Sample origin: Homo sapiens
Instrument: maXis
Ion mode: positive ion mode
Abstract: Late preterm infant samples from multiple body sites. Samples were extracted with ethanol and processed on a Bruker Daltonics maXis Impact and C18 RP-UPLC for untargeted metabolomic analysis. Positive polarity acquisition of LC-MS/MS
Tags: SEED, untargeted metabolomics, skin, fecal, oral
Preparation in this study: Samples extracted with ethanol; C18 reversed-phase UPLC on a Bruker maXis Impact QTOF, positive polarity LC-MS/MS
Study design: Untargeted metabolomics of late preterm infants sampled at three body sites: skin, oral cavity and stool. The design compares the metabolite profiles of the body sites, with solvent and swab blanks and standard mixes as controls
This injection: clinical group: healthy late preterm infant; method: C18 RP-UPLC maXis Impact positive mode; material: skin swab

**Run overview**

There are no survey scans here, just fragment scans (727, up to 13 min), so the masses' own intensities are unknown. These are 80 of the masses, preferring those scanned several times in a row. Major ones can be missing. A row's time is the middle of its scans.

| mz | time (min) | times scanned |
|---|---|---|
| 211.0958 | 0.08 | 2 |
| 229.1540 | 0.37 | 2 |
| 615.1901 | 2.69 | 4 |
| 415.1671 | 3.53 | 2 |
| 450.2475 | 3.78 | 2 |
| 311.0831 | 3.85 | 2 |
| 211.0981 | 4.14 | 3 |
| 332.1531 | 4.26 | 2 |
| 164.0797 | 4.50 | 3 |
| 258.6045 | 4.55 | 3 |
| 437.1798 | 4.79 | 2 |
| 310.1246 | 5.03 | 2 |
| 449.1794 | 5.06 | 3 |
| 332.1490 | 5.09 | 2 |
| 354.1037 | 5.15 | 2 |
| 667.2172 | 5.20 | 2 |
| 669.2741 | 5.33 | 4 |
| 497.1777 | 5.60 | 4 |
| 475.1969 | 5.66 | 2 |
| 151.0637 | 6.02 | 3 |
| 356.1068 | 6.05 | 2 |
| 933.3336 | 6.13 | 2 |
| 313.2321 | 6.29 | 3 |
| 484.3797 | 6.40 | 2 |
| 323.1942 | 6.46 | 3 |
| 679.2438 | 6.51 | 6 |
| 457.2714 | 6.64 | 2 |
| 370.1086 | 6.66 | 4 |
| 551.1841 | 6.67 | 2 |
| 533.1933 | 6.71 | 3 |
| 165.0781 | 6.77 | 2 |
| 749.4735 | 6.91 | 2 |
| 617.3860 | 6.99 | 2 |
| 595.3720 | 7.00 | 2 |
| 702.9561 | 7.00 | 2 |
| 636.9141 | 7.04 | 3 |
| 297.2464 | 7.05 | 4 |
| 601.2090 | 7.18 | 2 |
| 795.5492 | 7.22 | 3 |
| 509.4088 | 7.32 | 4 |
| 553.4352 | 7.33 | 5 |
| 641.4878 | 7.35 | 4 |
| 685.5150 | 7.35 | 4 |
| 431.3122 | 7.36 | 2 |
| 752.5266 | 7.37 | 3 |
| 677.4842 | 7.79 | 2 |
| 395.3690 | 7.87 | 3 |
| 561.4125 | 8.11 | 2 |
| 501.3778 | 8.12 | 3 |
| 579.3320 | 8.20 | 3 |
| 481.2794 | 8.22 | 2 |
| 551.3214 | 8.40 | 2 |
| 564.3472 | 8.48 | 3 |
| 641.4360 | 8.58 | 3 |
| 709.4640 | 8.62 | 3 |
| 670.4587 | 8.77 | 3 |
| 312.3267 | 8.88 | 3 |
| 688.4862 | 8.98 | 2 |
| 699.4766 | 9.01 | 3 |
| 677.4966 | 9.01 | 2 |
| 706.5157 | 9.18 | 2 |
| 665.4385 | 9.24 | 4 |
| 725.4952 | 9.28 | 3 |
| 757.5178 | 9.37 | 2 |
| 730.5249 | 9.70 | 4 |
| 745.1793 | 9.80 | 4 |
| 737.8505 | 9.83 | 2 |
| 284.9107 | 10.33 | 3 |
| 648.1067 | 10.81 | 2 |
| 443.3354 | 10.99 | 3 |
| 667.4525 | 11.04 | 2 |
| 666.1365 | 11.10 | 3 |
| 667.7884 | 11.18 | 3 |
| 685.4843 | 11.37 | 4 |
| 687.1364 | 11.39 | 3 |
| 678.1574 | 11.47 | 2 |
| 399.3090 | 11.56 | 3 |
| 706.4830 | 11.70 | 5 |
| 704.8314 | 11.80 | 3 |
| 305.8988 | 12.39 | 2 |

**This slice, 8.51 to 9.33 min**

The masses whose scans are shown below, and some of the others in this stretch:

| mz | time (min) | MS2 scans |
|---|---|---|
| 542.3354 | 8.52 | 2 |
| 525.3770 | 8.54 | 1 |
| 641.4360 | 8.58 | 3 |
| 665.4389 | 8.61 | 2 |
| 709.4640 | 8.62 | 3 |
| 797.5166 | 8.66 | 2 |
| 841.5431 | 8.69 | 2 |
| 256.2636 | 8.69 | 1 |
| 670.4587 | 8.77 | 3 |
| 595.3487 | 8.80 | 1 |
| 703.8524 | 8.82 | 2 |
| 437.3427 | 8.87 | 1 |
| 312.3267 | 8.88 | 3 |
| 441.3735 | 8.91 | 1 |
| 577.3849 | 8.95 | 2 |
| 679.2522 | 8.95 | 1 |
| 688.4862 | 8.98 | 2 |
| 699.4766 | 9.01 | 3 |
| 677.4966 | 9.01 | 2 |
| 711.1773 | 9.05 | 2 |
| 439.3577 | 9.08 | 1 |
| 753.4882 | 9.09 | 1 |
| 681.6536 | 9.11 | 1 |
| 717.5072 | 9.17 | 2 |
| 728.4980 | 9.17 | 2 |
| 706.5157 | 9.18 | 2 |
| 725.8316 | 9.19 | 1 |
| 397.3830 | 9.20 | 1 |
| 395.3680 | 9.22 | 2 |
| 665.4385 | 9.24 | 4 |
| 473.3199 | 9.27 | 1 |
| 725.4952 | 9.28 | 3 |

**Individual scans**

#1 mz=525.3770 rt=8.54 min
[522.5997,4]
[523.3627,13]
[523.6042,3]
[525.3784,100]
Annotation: Ion formula probably C28H54NaO7+. This scan alone may not settle the call.

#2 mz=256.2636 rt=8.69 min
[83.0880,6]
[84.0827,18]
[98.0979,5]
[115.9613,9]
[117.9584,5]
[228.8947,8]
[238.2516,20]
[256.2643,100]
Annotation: A weak lead: SPB 16:1;O, C16H33NO, [M+H]+.
Peaks:
84.0827 C5H10N+
98.0979 C6H12N+
238.2516 C16H32N+
256.2643 C16H34NO+ precursor

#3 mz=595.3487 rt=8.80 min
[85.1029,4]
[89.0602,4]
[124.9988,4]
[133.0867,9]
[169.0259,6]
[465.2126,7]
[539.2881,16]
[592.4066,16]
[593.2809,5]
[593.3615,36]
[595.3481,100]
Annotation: Losses from the precursor: C4H8 to 539.2881. Low-mass fragments fit 89.0602 C4H9O2+, 85.1029 C6H13+. Formula: undetermined. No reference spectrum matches.

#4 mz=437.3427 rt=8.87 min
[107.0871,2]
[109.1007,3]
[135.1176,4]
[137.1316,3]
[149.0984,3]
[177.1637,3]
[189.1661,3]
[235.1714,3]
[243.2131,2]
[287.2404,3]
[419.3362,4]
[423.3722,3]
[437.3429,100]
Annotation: Ion formula probably C30H45O2+.
Peaks:
107.0871 C8H11+
109.1007 C8H13+
135.1176 C10H15+
137.1316 C10H17+
177.1637 C13H21+
189.1661 C14H21+
235.1714 C15H23O2+
243.2131 C18H27+
287.2404 C20H31O+
419.3362 C30H43O+
437.3429 C30H45O2+ precursor

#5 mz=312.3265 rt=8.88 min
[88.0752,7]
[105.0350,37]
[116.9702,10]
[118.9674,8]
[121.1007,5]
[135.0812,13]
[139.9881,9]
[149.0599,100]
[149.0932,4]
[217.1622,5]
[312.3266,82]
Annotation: Ion formula C20H42NO+; adduct and structure open. This scan alone may not settle the call. Some main peaks are unassigned, so the spectrum may be mixed.

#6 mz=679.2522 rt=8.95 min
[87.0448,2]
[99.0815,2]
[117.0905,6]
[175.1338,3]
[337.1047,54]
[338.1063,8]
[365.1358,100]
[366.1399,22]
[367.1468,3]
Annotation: Formula candidates: C40H39O10+, score 0.12; C29H43O18+, score 0.08. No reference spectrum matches.

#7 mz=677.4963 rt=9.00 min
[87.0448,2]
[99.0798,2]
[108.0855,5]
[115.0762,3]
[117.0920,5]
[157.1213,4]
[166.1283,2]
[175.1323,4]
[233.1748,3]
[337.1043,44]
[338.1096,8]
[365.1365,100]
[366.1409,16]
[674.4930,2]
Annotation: Formula candidates: C38H70NaO8+, score 0.13. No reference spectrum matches.

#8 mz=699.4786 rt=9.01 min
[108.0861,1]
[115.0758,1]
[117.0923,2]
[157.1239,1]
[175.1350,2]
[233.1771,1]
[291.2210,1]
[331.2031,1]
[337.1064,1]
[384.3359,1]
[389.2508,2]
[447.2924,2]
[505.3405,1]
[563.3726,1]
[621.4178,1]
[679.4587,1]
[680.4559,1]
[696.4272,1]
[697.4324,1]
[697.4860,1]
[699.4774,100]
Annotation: Ion formula probably C38H69NO8P+. What was isolated is the M+1 isotope of that ion.

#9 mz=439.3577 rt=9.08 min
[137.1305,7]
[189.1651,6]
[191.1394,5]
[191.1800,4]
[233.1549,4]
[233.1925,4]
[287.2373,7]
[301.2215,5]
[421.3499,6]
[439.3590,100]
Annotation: Ion formula probably C30H47O2+.
Peaks:
189.1651 C14H21+
191.1800 C14H23+
233.1549 C15H21O2+
233.1925 C16H25O+
287.2373 C20H31O+
421.3499 C30H45O+
439.3590 C30H47O2+ precursor

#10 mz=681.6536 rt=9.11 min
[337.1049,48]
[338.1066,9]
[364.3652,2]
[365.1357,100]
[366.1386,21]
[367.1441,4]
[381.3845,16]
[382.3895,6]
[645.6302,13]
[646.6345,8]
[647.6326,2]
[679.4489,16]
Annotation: Ion formula C42H85N2O4+; adduct and structure open. This scan alone may not settle the call.

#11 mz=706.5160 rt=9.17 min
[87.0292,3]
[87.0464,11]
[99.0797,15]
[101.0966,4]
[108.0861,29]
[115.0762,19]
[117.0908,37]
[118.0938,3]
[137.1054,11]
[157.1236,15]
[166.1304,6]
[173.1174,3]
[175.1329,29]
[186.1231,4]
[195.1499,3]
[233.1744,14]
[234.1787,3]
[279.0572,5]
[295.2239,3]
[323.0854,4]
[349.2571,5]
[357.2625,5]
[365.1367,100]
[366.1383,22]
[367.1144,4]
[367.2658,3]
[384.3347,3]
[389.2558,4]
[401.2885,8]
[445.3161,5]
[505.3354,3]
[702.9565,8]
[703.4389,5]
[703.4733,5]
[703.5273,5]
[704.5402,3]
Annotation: Ion formula probably C41H73NO6P+. Another ion of the same compound would help confirm this.

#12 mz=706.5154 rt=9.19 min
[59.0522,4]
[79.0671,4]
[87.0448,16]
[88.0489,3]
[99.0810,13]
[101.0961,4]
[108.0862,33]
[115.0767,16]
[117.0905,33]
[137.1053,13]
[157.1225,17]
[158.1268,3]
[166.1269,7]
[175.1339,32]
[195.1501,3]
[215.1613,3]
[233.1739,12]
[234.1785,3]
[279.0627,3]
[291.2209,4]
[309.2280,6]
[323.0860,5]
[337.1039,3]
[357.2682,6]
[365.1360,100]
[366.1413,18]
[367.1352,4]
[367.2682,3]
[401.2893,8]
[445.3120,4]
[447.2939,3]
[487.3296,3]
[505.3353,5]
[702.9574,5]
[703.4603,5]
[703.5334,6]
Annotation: Ion formula probably C41H73NO6P+. Another ion of the same compound would help confirm this.

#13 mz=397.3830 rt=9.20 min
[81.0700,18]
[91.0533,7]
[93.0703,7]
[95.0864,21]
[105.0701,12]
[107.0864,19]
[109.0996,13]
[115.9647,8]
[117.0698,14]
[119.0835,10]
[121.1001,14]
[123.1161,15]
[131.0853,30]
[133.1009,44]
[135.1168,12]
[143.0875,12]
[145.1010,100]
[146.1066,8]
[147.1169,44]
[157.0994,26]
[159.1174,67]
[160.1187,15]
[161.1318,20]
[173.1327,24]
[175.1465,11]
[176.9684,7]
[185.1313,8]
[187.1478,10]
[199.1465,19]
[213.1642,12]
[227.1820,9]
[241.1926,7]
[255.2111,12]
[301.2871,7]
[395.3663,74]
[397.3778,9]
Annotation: Ion formula probably C29H49+. This scan alone may not settle the call.
Peaks:
81.0700 C6H9+
91.0533 C7H7+
93.0703 C7H9+
95.0864 C7H11+
105.0701 C8H9+
107.0864 C8H11+
109.0996 C8H13+
117.0698 C9H9+
121.1001 C9H13+
123.1161 C9H15+
131.0853 C10H11+
133.1009 C10H13+
135.1168 C10H15+
143.0875 C11H11+
145.1010 C11H13+
147.1169 C11H15+
159.1174 C12H15+
161.1318 C12H17+
173.1327 C13H17+
175.1465 C13H19+
185.1313 C14H17+
187.1478 C14H19+
199.1465 C15H19+
213.1642 C16H21+
227.1820 C17H23+
255.2111 C19H27+
301.2871 C22H37+

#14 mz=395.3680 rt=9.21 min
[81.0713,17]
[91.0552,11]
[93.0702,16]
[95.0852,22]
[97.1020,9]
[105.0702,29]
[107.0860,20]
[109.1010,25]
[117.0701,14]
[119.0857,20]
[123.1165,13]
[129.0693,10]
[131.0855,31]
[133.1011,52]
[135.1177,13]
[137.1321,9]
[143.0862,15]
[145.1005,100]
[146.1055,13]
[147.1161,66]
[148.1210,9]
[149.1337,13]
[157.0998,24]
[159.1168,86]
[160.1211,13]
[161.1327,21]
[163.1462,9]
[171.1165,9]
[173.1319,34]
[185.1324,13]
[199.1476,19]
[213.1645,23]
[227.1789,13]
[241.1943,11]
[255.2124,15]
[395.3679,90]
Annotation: Ion formula probably C29H47+. Likely class: Steroids and steroid derivatives.
Candidates, with the chance of each:
0.19 Ikshusterol, CCC(CCC(C)C1CCC2C3C(O)C=C4CC(O)CCC4(C)C3CCC12C)C(C)C as [M+H-2H2O]+
0.04 Stigmast-4-ene-3,6-diol, CCC(CCC(C)C1CCC2C3CC(O)C4=CC(O)CCC4(C)C3CCC12C)C(C)C as [M+H-2H2O]+
0.04 CCC(CCC(C)C1CCC2C3C=CC4=CC=CCC4(C)C3CCC12C)C(C)C as [M+H]+
0.73 other
Peaks:
81.0713 C6H9+
91.0552 C7H7+
93.0702 C7H9+
95.0852 C7H11+
97.1020 C7H13+
105.0702 C8H9+
107.0860 C8H11+
109.1010 C8H13+
117.0701 C9H9+
119.0857 C9H11+
123.1165 C9H15+
129.0693 C10H9+
131.0855 C10H11+
133.1011 C10H13+
135.1177 C10H15+
137.1321 C10H17+
143.0862 C11H11+
145.1005 C11H13+
147.1161 C11H15+
149.1337 C11H17+
157.0998 C12H13+
159.1168 C12H15+
161.1327 C12H17+
171.1165 C13H15+
173.1319 C13H17+
185.1324 C14H17+
199.1476 C15H19+
213.1645 C16H21+
227.1789 C17H23+
241.1943 C18H25+
255.2124 C19H27+
395.3679 C29H47+ precursor

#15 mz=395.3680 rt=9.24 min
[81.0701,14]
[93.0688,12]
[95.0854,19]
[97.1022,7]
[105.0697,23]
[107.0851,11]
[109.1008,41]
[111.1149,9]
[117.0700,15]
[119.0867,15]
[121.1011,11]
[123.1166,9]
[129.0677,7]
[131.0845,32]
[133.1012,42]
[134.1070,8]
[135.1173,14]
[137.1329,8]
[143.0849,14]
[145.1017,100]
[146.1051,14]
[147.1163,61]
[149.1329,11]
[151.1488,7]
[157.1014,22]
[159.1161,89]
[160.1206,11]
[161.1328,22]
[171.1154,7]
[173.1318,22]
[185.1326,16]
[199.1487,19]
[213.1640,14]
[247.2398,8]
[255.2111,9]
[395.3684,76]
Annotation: Ion formula probably C29H47+. Likely class: Steroids and steroid derivatives.
Candidates, with the chance of each:
0.19 Ikshusterol, CCC(CCC(C)C1CCC2C3C(O)C=C4CC(O)CCC4(C)C3CCC12C)C(C)C as [M+H-2H2O]+
0.04 Stigmast-4-ene-3,6-diol, CCC(CCC(C)C1CCC2C3CC(O)C4=CC(O)CCC4(C)C3CCC12C)C(C)C as [M+H-2H2O]+
0.04 CCC(CCC(C)C1CCC2C3C=CC4=CC=CCC4(C)C3CCC12C)C(C)C as [M+H]+
0.73 other
Peaks:
81.0701 C6H9+
93.0688 C7H9+
95.0854 C7H11+
97.1022 C7H13+
105.0697 C8H9+
107.0851 C8H11+
109.1008 C8H13+
117.0700 C9H9+
119.0867 C9H11+
121.1011 C9H13+
123.1166 C9H15+
131.0845 C10H11+
133.1012 C10H13+
135.1173 C10H15+
137.1329 C10H17+
143.0849 C11H11+
145.1017 C11H13+
147.1163 C11H15+
149.1329 C11H17+
151.1488 C11H19+
157.1014 C12H13+
159.1161 C12H15+
161.1328 C12H17+
171.1154 C13H15+
173.1318 C13H17+
185.1326 C14H17+
199.1487 C15H19+
213.1640 C16H21+
247.2398 C18H31+
255.2111 C19H27+
395.3684 C29H47+ precursor

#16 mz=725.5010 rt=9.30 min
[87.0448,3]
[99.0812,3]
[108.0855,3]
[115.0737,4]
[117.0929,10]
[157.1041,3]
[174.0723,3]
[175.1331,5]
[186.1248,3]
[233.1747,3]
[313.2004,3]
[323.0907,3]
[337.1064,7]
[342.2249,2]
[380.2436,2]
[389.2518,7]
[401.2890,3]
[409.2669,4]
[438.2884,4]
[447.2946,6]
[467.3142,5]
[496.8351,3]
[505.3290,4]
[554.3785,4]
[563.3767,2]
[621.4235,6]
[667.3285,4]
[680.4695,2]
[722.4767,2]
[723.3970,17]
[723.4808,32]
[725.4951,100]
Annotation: Low-mass fragments fit 117.0929 C6H13O2+, 87.0448 C4H7O2+. Formula: undetermined. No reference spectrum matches.

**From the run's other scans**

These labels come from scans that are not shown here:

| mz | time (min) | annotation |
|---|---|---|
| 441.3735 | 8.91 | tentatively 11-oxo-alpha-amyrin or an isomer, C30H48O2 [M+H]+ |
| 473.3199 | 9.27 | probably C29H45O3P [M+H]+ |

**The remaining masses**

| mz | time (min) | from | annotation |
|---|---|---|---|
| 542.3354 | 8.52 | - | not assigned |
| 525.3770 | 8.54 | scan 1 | tentatively C28H54NaO7+ |
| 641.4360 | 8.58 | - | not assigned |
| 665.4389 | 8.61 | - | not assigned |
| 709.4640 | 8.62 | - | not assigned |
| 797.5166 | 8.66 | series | likely an ethoxylated polymer, one of a series 44.026 Da apart in neutral mass |
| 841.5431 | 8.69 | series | likely an ethoxylated polymer, one of a series 44.026 Da apart in neutral mass |
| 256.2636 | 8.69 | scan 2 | tentatively SPB 16:1;O, C16H33NO [M+H]+ |
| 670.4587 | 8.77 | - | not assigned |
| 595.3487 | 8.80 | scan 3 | not assigned |
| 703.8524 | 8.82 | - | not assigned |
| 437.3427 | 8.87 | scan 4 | tentatively C30H45O2+ |
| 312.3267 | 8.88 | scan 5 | probably C20H42NO+ (the spectrum may be mixed) |
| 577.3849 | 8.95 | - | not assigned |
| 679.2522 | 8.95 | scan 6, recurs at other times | not assigned (perhaps background, or a peak's tail) |
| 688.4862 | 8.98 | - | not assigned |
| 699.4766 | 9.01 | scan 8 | perhaps an isotope peak of C38H69NO8P+ |
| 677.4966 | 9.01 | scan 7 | not assigned |
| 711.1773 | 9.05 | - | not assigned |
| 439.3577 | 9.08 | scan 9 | tentatively C30H47O2+ |
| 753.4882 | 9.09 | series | likely an ethoxylated polymer, one of a series 44.026 Da apart in neutral mass |
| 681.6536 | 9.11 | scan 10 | probably C42H85N2O4+ |
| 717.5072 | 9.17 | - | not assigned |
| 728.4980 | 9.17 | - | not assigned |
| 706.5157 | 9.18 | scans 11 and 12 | tentatively C41H73NO6P+ |
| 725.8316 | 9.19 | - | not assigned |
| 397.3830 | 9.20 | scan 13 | tentatively C29H49+ |
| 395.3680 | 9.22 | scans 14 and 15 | tentatively C29H47+ |
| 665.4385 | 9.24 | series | likely an ethoxylated polymer, one of a series 44.026 Da apart in neutral mass |
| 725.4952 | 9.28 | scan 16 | not assigned |